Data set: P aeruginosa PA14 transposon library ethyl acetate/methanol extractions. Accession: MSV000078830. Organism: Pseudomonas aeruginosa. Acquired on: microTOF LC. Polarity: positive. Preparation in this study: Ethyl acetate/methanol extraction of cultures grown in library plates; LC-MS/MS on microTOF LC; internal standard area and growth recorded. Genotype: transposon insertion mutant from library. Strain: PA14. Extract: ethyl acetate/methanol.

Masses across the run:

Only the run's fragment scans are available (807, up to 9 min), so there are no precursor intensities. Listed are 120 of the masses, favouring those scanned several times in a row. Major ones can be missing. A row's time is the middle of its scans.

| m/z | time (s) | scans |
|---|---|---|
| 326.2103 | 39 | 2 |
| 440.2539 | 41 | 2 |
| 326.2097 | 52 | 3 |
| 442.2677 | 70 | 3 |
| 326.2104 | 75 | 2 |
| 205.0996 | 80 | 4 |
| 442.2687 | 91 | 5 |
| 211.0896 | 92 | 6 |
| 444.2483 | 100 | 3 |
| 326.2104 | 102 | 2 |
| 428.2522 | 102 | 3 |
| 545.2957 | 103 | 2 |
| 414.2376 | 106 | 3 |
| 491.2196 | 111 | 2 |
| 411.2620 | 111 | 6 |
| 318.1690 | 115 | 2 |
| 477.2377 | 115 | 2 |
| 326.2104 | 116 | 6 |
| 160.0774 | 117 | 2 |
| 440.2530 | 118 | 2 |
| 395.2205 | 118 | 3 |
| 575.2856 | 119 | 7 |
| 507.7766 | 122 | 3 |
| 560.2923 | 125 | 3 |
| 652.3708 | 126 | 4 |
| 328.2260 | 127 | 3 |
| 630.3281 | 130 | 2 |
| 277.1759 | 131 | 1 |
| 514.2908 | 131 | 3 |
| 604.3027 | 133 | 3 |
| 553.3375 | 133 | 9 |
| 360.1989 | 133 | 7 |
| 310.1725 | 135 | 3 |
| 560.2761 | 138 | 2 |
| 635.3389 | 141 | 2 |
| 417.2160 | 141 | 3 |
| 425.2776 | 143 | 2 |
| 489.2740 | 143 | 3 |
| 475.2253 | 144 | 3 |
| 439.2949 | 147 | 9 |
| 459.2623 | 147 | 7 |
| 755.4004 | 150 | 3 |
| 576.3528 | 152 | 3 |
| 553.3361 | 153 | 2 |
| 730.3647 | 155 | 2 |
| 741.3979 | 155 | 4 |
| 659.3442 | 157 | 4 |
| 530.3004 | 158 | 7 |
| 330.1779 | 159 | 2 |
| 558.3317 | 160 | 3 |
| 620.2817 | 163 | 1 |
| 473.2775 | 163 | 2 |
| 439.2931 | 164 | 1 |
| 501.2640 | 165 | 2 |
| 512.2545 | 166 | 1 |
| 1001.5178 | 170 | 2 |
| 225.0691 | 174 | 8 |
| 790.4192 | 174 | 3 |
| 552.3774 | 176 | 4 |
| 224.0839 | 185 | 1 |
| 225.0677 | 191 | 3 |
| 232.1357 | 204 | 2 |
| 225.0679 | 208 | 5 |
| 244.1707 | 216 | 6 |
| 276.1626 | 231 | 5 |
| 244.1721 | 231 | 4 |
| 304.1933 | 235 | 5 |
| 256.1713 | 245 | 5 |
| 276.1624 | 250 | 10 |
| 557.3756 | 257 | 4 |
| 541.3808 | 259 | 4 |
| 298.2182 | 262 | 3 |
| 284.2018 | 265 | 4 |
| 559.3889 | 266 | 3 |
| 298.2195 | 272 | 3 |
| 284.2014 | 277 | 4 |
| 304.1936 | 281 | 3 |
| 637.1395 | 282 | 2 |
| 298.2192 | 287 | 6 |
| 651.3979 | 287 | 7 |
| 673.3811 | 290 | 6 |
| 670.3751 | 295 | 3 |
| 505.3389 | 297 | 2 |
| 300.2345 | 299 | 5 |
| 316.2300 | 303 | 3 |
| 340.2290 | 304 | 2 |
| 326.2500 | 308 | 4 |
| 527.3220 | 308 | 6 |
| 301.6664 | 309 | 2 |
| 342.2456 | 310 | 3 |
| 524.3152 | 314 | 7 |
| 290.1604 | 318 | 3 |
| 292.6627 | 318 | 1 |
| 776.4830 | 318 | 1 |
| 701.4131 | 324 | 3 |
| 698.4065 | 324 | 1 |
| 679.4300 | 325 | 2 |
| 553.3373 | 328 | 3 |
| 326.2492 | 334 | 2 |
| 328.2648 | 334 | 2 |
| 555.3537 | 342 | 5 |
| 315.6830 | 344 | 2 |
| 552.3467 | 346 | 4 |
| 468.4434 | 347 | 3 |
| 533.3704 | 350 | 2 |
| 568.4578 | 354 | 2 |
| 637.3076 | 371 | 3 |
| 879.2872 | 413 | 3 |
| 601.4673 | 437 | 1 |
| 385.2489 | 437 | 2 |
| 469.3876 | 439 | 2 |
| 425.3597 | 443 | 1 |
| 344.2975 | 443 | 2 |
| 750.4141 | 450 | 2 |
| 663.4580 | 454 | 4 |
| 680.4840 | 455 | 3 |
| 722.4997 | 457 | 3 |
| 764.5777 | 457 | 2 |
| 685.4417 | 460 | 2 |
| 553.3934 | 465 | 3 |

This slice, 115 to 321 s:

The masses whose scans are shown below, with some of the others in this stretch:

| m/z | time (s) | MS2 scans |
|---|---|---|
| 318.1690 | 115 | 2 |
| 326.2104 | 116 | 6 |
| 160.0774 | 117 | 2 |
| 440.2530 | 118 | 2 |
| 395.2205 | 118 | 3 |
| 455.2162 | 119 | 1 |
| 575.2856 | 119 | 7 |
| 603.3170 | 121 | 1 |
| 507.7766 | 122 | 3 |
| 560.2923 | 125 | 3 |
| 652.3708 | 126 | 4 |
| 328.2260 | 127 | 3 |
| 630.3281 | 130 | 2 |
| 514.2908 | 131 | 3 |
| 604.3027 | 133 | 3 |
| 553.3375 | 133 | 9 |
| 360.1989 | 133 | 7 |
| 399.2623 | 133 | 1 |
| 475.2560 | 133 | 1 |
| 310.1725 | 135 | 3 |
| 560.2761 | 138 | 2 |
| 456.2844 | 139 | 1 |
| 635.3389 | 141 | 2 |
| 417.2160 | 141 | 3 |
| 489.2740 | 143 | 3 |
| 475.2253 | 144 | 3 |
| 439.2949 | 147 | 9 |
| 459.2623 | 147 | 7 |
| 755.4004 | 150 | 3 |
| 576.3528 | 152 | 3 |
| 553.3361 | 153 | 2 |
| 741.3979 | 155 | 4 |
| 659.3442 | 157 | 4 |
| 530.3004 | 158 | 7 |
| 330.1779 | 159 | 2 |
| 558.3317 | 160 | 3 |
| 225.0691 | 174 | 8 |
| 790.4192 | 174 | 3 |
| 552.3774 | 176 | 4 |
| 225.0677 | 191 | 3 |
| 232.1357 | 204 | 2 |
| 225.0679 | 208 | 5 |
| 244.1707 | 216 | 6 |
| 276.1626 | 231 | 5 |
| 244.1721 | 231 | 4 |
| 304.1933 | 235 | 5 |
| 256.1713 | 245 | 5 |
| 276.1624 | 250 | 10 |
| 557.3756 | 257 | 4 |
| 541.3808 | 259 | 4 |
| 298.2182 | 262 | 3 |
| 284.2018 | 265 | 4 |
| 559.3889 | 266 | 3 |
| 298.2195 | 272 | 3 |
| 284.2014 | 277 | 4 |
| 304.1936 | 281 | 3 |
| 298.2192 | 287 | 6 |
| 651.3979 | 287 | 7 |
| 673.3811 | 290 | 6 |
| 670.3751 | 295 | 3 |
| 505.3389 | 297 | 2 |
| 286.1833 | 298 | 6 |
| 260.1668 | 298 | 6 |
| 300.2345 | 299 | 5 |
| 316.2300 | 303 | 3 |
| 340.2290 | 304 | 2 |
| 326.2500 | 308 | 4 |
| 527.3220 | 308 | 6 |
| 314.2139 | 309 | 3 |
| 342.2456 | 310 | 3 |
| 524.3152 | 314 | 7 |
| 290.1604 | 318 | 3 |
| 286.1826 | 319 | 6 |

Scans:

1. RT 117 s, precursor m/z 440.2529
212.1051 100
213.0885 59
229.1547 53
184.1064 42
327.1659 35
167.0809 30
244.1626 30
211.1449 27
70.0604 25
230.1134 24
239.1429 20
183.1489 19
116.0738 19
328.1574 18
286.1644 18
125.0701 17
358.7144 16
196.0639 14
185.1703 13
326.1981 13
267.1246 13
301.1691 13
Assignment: C20H34N5O6+; most likely C20H33N5O6 as [M+H]+. No structure assigned. A better scan would help confirm this.
Structure candidates for C20H33N5O6 [M+H]+, most likely first: CCC(C)C(N)C(=O)N1CCCC1C(=O)NC(CC(N)=O)C(=O)N1CCCC1C(=O)O (in silico) 0.05; CC(C)CC(N)C(=O)N1CCCC1C(=O)NC(CC(N)=O)C(=O)N1CCCC1C(=O)O (in silico) 0.05; none of these 0.90
Peaks: 327.1659 C14H23N4O5+; 286.1644 C14H24NO5+; 267.1246 C14H19O5+; 239.1429 C17H19O+; 230.1134 C9H16N3O4+; 229.1547 C11H21N2O3+; 211.1449 C11H19N2O2+; 184.1064 C8H14N3O2+; 183.1489 C10H19N2O+; 167.0809 C8H11N2O2+; 125.0701 C6H9N2O+

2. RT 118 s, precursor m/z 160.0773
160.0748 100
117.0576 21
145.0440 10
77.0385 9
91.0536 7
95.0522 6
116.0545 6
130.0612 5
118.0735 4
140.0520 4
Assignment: Tentative composition C10H10NO+. A better scan would help confirm this.
Structure candidates for C10H9NO [M+H]+, most likely first: Hydroxymethylquinoline, Cc1cc(O)c2ccccc2n1 0.19; none of these 0.81
Peaks: 160.0748 C10H10NO+ precursor; 91.0536 C7H7+; 77.0385 C6H5+

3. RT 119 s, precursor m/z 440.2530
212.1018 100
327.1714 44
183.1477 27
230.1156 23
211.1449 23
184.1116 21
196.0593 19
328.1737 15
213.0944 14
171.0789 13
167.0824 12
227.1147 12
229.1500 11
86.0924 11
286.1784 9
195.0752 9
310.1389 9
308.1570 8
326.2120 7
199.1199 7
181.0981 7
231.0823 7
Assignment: C20H34N5O6+; most likely C20H33N5O6 as [M+H]+. No structure assigned. A better scan would help confirm this.
Structure candidates for C20H33N5O6 [M+H]+, most likely first: CCC(C)C(N)C(=O)N1CCCC1C(=O)NC(CC(N)=O)C(=O)N1CCCC1C(=O)O (in silico) 0.05; CC(C)CC(N)C(=O)N1CCCC1C(=O)NC(CC(N)=O)C(=O)N1CCCC1C(=O)O (in silico) 0.05; none of these 0.90
Peaks: 327.1714 C19H23N2O3+; 310.1389 C14H20N3O5+; 231.0823 C17H11O+; 227.1147 C9H15N4O3+; 212.1018 C9H14N3O3+; 211.1449 C11H19N2O2+; 199.1199 C8H15N4O2+; 196.0593 C9H10NO4+; 195.0752 C9H11N2O3+; 184.1116 C13H14N+; 181.0981 C9H13N2O2+; 167.0824 C8H11N2O2+

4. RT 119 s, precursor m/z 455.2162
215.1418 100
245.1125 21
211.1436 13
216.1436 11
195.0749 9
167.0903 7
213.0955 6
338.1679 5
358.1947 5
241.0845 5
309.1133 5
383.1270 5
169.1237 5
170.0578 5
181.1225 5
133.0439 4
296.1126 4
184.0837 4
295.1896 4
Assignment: C20H31N4O8+; most likely C20H30N4O8 as [M+H]+. No structure assigned. A better scan would help confirm this.
Structure candidates for C20H30N4O8 [M+H]+, most likely first: CC(C)C(NC(=O)C1CCCN1C(=O)C(CCC(=O)O)NC(=O)C1CCC(=O)N1)C(=O)O (in silico) 0.18; none of these 0.82
Peaks: 358.1947 C16H28N3O6+; 296.1126 C14H18NO6+; 245.1125 C10H17N2O5+; 215.1418 C15H19O+; 213.0955 C7H17O7+; 211.1436 C11H19N2O2+; 195.0749 C9H11N2O3+; 181.1225 C11H17O2+; 169.1237 C10H17O2+; 167.0903 C6H15O5+

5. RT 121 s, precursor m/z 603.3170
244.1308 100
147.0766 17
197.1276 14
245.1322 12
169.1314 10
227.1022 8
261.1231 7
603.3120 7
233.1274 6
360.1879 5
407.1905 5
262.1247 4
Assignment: Likely CC(C)C(N)C(=O)N1CCCC1C(=O)NC(Cc1ccc(O)cc1)C(=O)N1CCCC1C(=O)NC(CCC(N)=O)C(=O)O or a close isomer (C29H42N6O8, [M+H]+).
Peaks: 603.3120 C29H43N6O8+ precursor; 262.1247 C18H16NO+; 261.1231 C14H17N2O3+; 233.1274 C13H17N2O2+; 197.1276 C10H17N2O2+; 147.0766 C5H11N2O3+

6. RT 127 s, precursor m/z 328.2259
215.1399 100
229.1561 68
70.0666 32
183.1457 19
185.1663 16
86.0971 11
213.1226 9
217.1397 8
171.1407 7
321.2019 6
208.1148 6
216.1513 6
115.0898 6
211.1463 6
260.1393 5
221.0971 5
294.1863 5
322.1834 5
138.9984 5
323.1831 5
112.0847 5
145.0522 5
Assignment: Tentative composition C16H30N3O4+. A better scan would help confirm this.
Structure candidates for C16H29N3O4 [M+H]+, most likely first: CCC(C)C(NC(=O)C1CCCN1C(=O)C(N)C(C)C)C(=O)O 0.17; Diprotin B, CC(C)CC(NC(=O)C1CCCN1C(=O)C(N)C(C)C)C(=O)O 0.15; Ile-Pro-Val, CCC(C)C(N)C(=O)N1CCCC1C(=O)NC(C(=O)O)C(C)C 0.06; none of these 0.62
Peaks: 229.1561 C11H21N2O3+; 215.1399 C10H19N2O3+; 213.1226 C10H17N2O3+; 211.1463 C11H19N2O2+; 185.1663 C10H21N2O+; 86.0971 C5H12N+; 70.0666 C4H8N+

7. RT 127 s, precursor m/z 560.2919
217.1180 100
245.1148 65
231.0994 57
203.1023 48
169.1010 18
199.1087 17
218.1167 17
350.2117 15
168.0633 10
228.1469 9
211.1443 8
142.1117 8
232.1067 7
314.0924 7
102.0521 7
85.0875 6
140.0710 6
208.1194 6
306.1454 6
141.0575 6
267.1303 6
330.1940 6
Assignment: C24H42N5O10+; most likely C24H41N5O10 as [M+H]+. No structure assigned. Class: Polypeptides. A better scan would help confirm this.
Structure candidates for C24H41N5O10 [M+H]+, most likely first: CCC(C)C(NC(=O)C(CCC(=O)O)NC(=O)C(N)C(C)O)C(=O)N1CCCC1C(=O)NC(C(=O)O)C(C)O (in silico) 0.10; CC(C)CC(NC(=O)C(CCC(=O)O)NC(=O)C(N)C(C)O)C(=O)N1CCCC1C(=O)NC(C(=O)O)C(C)O (in silico) 0.06; none of these 0.84
Peaks: 314.0924 C7H16N5O9+; 267.1303 C8H19N4O6+; 218.1167 C13H16NO2+; 217.1180 C9H17N2O4+; 211.1443 C11H19N2O2+; 203.1023 C8H15N2O4+; 199.1087 C9H15N2O3+; 169.1010 C13H13+; 140.0710 C7H10NO2+

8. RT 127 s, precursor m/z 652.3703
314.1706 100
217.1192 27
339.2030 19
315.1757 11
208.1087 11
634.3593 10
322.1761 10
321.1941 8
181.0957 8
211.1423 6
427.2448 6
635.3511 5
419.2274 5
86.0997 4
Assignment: C30H50N7O9+; most likely C30H49N7O9 as [M+H]+. No structure assigned.
Structure candidates for C30H49N7O9 [M+H]+, most likely first: CC(C)CC(NC(=O)C1CCCN1C(=O)C(N)CCC(N)=O)C(=O)N1CCCC1C(=O)N1CCCC1C(=O)NC(C(=O)O)C(C)O (in silico) 0.13; none of these 0.87
Peaks: 634.3593 C30H48N7O8+; 208.1087 C10H14N3O2+

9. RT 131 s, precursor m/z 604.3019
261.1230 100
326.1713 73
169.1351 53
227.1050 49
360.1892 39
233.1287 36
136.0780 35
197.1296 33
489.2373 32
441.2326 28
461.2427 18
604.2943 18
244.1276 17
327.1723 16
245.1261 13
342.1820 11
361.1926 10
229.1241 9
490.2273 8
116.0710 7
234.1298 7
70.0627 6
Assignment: Tentative composition C29H42N5O9+. A better scan would help confirm this.
Structure candidates for C29H41N5O9 [M+H]+, most likely first: beta-casochemotide-1, CC(C)C(NC(=O)C1CCCN1C(=O)C(N)Cc1ccc(O)cc1)C(=O)NC(CCC(=O)O)C(=O)N1CCCC1C(=O)O 0.45; none of these 0.55
Peaks: 604.2943 C29H42N5O9+ precursor; 490.2273 C23H32N5O7+; 489.2373 C24H33N4O7+; 342.1820 C19H24N3O3+; 261.1230 C14H17N2O3+; 233.1287 C13H17N2O2+; 229.1241 C15H17O2+; 197.1296 C10H17N2O2+; 169.1351 C9H17N2O+; 116.0710 C5H10NO2+

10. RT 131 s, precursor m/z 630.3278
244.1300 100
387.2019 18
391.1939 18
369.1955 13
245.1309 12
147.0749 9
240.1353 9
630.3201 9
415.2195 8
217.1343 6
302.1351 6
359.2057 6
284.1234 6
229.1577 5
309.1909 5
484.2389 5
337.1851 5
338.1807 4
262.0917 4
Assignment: C30H44N7O8+; most likely C30H43N7O8 as [M+H]+. No structure assigned. A better scan would help confirm this.
Structure candidates for C30H43N7O8 [M+H]+, most likely first: NCCCCC(NC(=O)C1CCC(=O)N1)C(=O)NC(Cc1ccccc1)C(=O)N1CCCC1C(=O)NC(CCC(N)=O)C(=O)O (in silico) 0.20; none of these 0.80
Peaks: 630.3201 C30H44N7O8+ precursor; 240.1353 C11H18N3O3+; 229.1577 C16H21O+; 217.1343 C13H17N2O+

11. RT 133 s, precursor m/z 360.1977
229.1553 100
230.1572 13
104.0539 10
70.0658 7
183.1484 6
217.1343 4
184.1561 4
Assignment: Tentative composition C16H30N3O4S+. A better scan would help confirm this.
Structure candidates for C16H29N3O4S [M+H]+, most likely first: Met-Pro-Ile, CCC(C)C(NC(=O)C1CCCN1C(=O)C(N)CCSC)C(=O)O 0.21; Met-Pro-Leu, CSCCC(N)C(=O)N1CCCC1C(=O)NC(CC(C)C)C(=O)O 0.07; none of these 0.72
Peaks: 229.1553 C11H21N2O3+; 183.1484 C10H19N2O+; 104.0539 C4H10NS+; 70.0658 C4H8N+

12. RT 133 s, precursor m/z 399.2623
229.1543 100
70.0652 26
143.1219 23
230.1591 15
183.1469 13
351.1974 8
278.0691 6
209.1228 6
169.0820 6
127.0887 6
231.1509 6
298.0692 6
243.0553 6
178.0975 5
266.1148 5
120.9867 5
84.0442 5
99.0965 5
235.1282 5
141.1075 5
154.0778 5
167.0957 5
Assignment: Tentative composition C19H35N4O5+.
Structure candidates for C19H34N4O5 [M+H]+, most likely first: CCC(C)C(NC(=O)C1CCCN1C(=O)C(NC(=O)C(C)N)C(C)C)C(=O)O 0.15; CCC(C)C(NC(=O)C1CCCN1C(=O)C(NC(=O)CN)C(C)CC)C(=O)O (in silico) 0.03; none of these 0.82
Peaks: 235.1282 C9H19N2O5+; 229.1543 C11H21N2O3+; 209.1228 C6H17N4O4+; 178.0975 C9H12N3O+; 169.0820 C4H13N2O5+; 84.0442 C4H6NO+; 70.0652 C4H8N+

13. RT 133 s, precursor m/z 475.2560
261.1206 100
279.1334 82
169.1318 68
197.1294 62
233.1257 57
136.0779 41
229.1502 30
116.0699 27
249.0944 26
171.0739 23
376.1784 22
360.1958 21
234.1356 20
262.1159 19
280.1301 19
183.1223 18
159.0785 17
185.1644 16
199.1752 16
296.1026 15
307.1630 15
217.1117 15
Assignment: C24H35N4O6+; most likely C24H34N4O6 as [M+H]+. No structure assigned. A better scan would help confirm this.
Structure candidates for C24H34N4O6 [M+H]+, most likely first: CC(C)C(N)C(=O)N1CCCC1C(=O)NC(Cc1ccc(O)cc1)C(=O)N1CCCC1C(=O)O (in silico) 0.18; none of these 0.82
Peaks: 279.1334 C14H19N2O4+; 234.1356 C10H20NO5+; 197.1294 C10H17N2O2+; 185.1644 C10H21N2O+; 183.1223 C8H15N4O+; 169.1318 C9H17N2O+; 116.0699 C5H10NO2+

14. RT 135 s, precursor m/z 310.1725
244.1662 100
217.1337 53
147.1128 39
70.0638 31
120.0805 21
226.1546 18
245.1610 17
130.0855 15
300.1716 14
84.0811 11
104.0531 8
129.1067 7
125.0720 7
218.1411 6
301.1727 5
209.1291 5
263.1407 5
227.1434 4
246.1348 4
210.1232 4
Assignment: Tentative composition C19H21FN3+. A better scan would help confirm this. Some main peaks are unassigned, so the spectrum may be mixed.

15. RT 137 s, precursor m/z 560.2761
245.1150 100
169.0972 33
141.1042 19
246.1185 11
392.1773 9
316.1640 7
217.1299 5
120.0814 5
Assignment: Likely CC(N)C(=O)N1CCCC1C(=O)NC(Cc1ccccc1)C(=O)N1CCCC1C(=O)NC(CCC(=O)O)C(=O)O or a close isomer (C27H37N5O8, [M+H]+).
Peaks: 217.1299 C8H17N4O3+; 169.0972 C8H13N2O2+; 120.0814 C8H10N+

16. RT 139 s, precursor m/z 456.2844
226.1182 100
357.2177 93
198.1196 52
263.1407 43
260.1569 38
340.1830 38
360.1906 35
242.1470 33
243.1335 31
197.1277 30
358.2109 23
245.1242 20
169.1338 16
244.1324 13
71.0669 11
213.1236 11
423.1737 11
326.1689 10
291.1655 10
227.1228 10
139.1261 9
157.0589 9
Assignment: C21H38N5O6+; most likely C21H37N5O6 as [M+H]+. No structure assigned. A better scan would help confirm this.
Structure candidates for C21H37N5O6 [M+H]+, most likely first: CC(C)CC(NC(=O)C(CCC(N)=O)NC(=O)C1CCCN1C(=O)C(N)C(C)C)C(=O)O (in silico) 0.11; CCC(C)C(NC(=O)C(CCC(N)=O)NC(=O)C1CCCN1C(=O)C(N)C(C)C)C(=O)O (in silico) 0.04; none of these 0.85
Peaks: 340.1830 C16H26N3O5+; 326.1689 C15H24N3O5+; 291.1655 C11H23N4O5+; 245.1242 C9H17N4O4+; 244.1324 C15H18NO2+; 243.1335 C11H19N2O4+; 226.1182 C10H16N3O3+; 213.1236 C10H17N2O3+; 197.1277 C10H17N2O2+; 169.1338 C9H17N2O+

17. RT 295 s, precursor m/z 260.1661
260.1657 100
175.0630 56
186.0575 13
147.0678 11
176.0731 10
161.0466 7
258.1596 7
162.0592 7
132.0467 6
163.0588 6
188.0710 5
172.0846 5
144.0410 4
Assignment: Tentatively 2-heptyl-3-hydroxy-4(1H)-Quinolone, CCCCCCCc1nc2ccccc2c(O)c1O (C16H21NO2, [M+H]+).
Structure candidates for C16H21NO2 [M+H]+, most likely first: 2-heptyl-3-hydroxy-4(1H)-Quinolone, CCCCCCCc1nc2ccccc2c(O)c1O 0.51; none of these 0.49
Peaks: 188.0710 C11H10NO2+

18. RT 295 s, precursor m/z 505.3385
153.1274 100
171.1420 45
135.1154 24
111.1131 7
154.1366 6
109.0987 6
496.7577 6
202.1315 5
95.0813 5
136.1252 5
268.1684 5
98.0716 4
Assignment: Likely Rha-C10-C10, CCCCCCCC(CC(=O)O)OC(=O)CC(CCCCCCC)OC1OC(C)C(O)C(O)C1O or a close isomer (C26H48O9, [M+H]+).
Peaks: 153.1274 C10H17O+; 135.1154 C10H15+

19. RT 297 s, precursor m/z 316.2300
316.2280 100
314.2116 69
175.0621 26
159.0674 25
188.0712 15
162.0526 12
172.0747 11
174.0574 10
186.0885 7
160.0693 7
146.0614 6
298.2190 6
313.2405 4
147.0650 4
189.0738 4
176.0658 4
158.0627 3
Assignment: C20H30NO2+; most likely C20H29NO2 as [M+H]+. No structure assigned.

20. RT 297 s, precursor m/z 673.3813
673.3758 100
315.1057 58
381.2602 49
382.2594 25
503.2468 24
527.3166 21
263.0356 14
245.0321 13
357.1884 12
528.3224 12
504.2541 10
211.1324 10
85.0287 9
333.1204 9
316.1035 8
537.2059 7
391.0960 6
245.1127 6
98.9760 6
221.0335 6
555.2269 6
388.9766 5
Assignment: Tentatively Rha-Rha-C10-C10, CCCCCCCC(CC(=O)O)OC(=O)CC(CCCCCCC)OC1OC(C)C(O)C(O)C1OC1OC(C)C(O)C(O)C1O or a related isomer (C32H58O13, [M+Na]+). Class: Fatty Acyls.
Peaks: 673.3758 C32H58NaO13+ precursor; 527.3166 C26H48NaO9+; 333.1204 C14H21O9+; 245.1127 C13H18NaO3+; 85.0287 C4H5O2+

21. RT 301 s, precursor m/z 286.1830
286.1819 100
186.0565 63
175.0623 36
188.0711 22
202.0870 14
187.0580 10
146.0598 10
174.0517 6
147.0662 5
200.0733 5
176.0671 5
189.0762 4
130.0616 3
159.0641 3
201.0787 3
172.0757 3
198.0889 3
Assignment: Likely calcium adduct ion: CaC15H29NNa+.

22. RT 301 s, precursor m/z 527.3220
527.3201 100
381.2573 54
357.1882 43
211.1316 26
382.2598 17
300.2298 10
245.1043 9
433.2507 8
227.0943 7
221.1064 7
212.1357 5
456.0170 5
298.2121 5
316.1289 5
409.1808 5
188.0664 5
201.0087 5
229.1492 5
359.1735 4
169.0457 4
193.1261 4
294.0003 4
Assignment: Likely Rha-C10-C10, CCCCCCCC(CC(=O)O)OC(=O)CC(CCCCCCC)OC1OC(C)C(O)C(O)C1O or a close isomer (C26H48O9, [M+Na]+).
Structure candidates for C26H48O9 [M+Na]+, most likely first: Rha-C10-C10, CCCCCCCC(CC(=O)O)OC(=O)CC(CCCCCCC)OC1OC(C)C(O)C(O)C1O 0.43; CC1OC(OCCCCCCCCCC(=O)OCCCCCCCCCC(=O)O)C(O)C(O)C1O 0.04; CCCCCCCCC(OC(=O)CC(CCCCCCC)OC1OC(C)C(O)C(O)C1O)C(=O)O 0.04; none of these 0.49
Peaks: 527.3201 C26H48NaO9+ precursor; 381.2573 C20H38NaO5+; 359.1735 C17H27O8+; 245.1043 C11H17O6+; 169.0457 C6H10NaO4+

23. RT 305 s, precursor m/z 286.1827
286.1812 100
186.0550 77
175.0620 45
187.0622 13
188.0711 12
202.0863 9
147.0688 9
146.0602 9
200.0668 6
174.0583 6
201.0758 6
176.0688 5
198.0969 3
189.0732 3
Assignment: Likely calcium adduct ion: CaC15H29NNa+.

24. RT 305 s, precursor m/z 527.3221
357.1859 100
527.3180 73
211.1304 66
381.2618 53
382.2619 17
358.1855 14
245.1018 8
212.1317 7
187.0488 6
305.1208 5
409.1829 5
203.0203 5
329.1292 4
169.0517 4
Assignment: Likely Rha-C10-C10, CCCCCCCC(CC(=O)O)OC(=O)CC(CCCCCCC)OC1OC(C)C(O)C(O)C1O or a close isomer (C26H48O9, [M+Na]+).
Peaks: 527.3180 C26H48NaO9+ precursor; 381.2618 C20H38NaO5+; 357.1859 C16H30NaO7+; 203.0203 C7H7O7+

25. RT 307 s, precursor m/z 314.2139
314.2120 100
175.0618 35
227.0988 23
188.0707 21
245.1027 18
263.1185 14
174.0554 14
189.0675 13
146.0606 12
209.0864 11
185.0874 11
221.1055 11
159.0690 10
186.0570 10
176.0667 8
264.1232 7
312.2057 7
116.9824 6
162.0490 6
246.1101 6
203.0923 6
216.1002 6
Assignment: Tentative composition C20H28NO2+. A better scan would help confirm this.

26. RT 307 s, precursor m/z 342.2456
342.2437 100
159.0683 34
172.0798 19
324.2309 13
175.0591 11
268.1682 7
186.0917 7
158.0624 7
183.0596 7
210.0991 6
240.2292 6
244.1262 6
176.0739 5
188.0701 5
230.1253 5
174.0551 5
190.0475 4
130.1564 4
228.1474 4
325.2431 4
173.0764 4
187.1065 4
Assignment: Tentative composition C22H32NO2+.

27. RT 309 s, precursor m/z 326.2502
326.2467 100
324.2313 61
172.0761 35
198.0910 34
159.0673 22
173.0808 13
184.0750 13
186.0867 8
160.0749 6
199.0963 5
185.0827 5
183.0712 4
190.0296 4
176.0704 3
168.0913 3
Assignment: C22H32NO+; most likely C22H31NO as [M+H]+. No structure assigned. Class: Quinolines and derivatives.
Peaks: 326.2467 C22H32NO+ precursor; 198.0910 C13H12NO+; 184.0750 C12H10NO+; 172.0761 C11H10NO+; 160.0749 C10H10NO+

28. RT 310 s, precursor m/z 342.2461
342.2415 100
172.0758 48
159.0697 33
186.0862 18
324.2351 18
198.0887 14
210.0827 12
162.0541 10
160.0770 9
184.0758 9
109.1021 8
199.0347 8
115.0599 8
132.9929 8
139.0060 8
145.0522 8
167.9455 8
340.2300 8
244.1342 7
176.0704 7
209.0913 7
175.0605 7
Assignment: Tentative composition C22H32NO2+.

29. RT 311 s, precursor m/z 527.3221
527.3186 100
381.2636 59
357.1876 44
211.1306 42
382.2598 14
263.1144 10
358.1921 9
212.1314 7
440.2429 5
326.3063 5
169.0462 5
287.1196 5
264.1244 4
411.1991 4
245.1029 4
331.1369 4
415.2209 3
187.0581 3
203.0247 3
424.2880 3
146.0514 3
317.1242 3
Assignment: Likely Rha-C10-C10, CCCCCCCC(CC(=O)O)OC(=O)CC(CCCCCCC)OC1OC(C)C(O)C(O)C1O or a close isomer (C26H48O9, [M+Na]+).
Peaks: 527.3186 C26H48NaO9+ precursor; 411.1991 C19H32NaO8+; 263.1144 C11H19O7+; 245.1029 C11H17O6+; 169.0462 C6H10NaO4+

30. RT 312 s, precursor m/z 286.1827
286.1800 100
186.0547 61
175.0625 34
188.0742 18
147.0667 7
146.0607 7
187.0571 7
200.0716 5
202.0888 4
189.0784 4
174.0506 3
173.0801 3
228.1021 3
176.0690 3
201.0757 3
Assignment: Likely calcium adduct ion: CaC15H29NNa+.

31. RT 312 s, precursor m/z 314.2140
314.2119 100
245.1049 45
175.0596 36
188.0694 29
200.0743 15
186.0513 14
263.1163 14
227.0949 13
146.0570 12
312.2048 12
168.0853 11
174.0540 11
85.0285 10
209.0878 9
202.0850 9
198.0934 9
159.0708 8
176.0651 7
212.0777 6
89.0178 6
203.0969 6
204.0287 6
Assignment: Tentative composition C20H28NO2+. A better scan would help confirm this.

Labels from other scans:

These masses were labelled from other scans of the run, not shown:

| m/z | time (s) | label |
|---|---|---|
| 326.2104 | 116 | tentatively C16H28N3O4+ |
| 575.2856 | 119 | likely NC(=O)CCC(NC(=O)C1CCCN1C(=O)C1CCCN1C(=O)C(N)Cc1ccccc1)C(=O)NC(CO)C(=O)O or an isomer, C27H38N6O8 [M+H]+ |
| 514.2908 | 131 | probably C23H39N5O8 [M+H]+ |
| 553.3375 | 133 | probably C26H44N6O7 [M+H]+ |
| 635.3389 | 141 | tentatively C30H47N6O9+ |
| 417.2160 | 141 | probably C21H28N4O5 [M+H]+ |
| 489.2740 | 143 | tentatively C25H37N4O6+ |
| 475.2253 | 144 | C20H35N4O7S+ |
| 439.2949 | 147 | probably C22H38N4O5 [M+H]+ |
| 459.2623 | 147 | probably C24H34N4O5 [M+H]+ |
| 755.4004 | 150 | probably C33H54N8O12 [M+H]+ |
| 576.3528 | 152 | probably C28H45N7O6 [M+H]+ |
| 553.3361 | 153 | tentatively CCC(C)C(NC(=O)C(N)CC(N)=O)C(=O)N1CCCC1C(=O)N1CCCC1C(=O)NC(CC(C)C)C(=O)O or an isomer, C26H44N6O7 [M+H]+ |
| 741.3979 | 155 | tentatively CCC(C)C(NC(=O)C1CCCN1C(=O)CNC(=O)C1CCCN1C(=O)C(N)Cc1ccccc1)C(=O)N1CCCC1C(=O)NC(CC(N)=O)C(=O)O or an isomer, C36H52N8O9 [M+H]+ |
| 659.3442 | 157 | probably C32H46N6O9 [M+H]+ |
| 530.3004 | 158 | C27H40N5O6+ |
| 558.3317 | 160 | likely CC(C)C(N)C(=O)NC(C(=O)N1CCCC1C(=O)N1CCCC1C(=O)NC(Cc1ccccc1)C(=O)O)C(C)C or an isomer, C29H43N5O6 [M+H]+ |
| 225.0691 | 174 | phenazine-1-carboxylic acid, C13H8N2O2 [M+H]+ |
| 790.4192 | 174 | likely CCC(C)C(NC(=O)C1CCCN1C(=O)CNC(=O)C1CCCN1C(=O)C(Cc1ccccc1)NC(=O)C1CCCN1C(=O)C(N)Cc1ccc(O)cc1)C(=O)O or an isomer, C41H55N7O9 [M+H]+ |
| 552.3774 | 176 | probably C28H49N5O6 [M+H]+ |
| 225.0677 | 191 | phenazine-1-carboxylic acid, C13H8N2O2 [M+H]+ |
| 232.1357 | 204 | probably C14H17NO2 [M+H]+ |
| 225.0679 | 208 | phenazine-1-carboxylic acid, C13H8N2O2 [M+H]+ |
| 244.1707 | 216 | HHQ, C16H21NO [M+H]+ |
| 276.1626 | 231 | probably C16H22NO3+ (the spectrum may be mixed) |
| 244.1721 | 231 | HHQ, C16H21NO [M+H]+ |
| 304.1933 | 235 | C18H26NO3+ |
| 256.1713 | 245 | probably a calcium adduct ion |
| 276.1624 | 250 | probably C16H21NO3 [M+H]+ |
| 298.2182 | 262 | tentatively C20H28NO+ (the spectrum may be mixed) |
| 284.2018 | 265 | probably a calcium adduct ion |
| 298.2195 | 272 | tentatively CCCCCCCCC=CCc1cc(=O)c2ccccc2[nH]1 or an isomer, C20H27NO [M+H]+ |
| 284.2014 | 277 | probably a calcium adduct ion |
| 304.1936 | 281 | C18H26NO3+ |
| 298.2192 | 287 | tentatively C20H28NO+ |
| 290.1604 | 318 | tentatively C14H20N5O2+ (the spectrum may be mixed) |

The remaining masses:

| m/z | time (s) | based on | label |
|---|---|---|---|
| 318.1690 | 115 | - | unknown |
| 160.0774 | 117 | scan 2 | tentatively C10H10NO+ |
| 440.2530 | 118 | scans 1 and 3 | probably C20H33N5O6 [M+H]+ |
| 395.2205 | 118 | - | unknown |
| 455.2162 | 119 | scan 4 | probably C20H30N4O8 [M+H]+ |
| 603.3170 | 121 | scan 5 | likely CC(C)C(N)C(=O)N1CCCC1C(=O)NC(Cc1ccc(O)cc1)C(=O)N1CCCC1C(=O)NC(CCC(N)=O)C(=O)O or an isomer, C29H42N6O8 [M+H]+ |
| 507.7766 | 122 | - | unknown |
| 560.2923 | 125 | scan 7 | probably C24H41N5O10 [M+H]+ |
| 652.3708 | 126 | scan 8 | probably C30H49N7O9 [M+H]+ |
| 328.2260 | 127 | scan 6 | tentatively C16H30N3O4+ |
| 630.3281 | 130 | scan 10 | probably C30H43N7O8 [M+H]+ |
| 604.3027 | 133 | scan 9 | tentatively C29H42N5O9+ |
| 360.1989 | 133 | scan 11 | tentatively C16H30N3O4S+ |
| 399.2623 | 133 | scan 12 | tentatively C19H35N4O5+ |
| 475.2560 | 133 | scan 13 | probably C24H34N4O6 [M+H]+ |
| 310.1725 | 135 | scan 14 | tentatively C19H21FN3+ (the spectrum may be mixed) |
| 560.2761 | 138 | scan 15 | likely CC(N)C(=O)N1CCCC1C(=O)NC(Cc1ccccc1)C(=O)N1CCCC1C(=O)NC(CCC(=O)O)C(=O)O or an isomer, C27H37N5O8 [M+H]+ |
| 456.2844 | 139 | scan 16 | probably C21H37N5O6 [M+H]+ |
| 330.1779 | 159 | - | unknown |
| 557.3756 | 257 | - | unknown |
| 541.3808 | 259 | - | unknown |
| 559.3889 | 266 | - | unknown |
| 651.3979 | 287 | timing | probably [M+H]+ of the molecule that gives 673.3811 (tentatively Rha-Rha-C10-C10 or an isomer) |
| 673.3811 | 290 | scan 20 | tentatively Rha-Rha-C10-C10 or an isomer, C32H58O13 [M+Na]+ |
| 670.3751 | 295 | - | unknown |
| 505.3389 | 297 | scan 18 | likely Rha-C10-C10 or an isomer, C26H48O9 [M+H]+ |
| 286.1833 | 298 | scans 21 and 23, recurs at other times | probably a calcium adduct ion (perhaps background, or a peak's tail) |
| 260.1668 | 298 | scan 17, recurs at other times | tentatively 2-heptyl-3-hydroxy-4(1H)-Quinolone, C16H21NO2 [M+H]+ (perhaps background, or a peak's tail) |
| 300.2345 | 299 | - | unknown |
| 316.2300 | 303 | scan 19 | probably C20H29NO2 [M+H]+ |
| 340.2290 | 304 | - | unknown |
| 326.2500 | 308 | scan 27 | probably C22H31NO [M+H]+ |
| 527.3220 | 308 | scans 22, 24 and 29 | likely Rha-C10-C10 or an isomer, C26H48O9 [M+Na]+ |
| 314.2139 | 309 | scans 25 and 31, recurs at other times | tentatively C20H28NO2+ (perhaps background, or a peak's tail) |
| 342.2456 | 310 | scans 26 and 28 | tentatively C22H32NO2+ |
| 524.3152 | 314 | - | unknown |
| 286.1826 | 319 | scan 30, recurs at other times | probably a calcium adduct ion (perhaps background, or a peak's tail) |

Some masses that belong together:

- At 290 s, 2 masses probably come from one molecule, tentatively Rha-Rha-C10-C10 or an isomer (C32H58O13): 673.3811 [M+Na]+ and 651.3979 [M+H]+.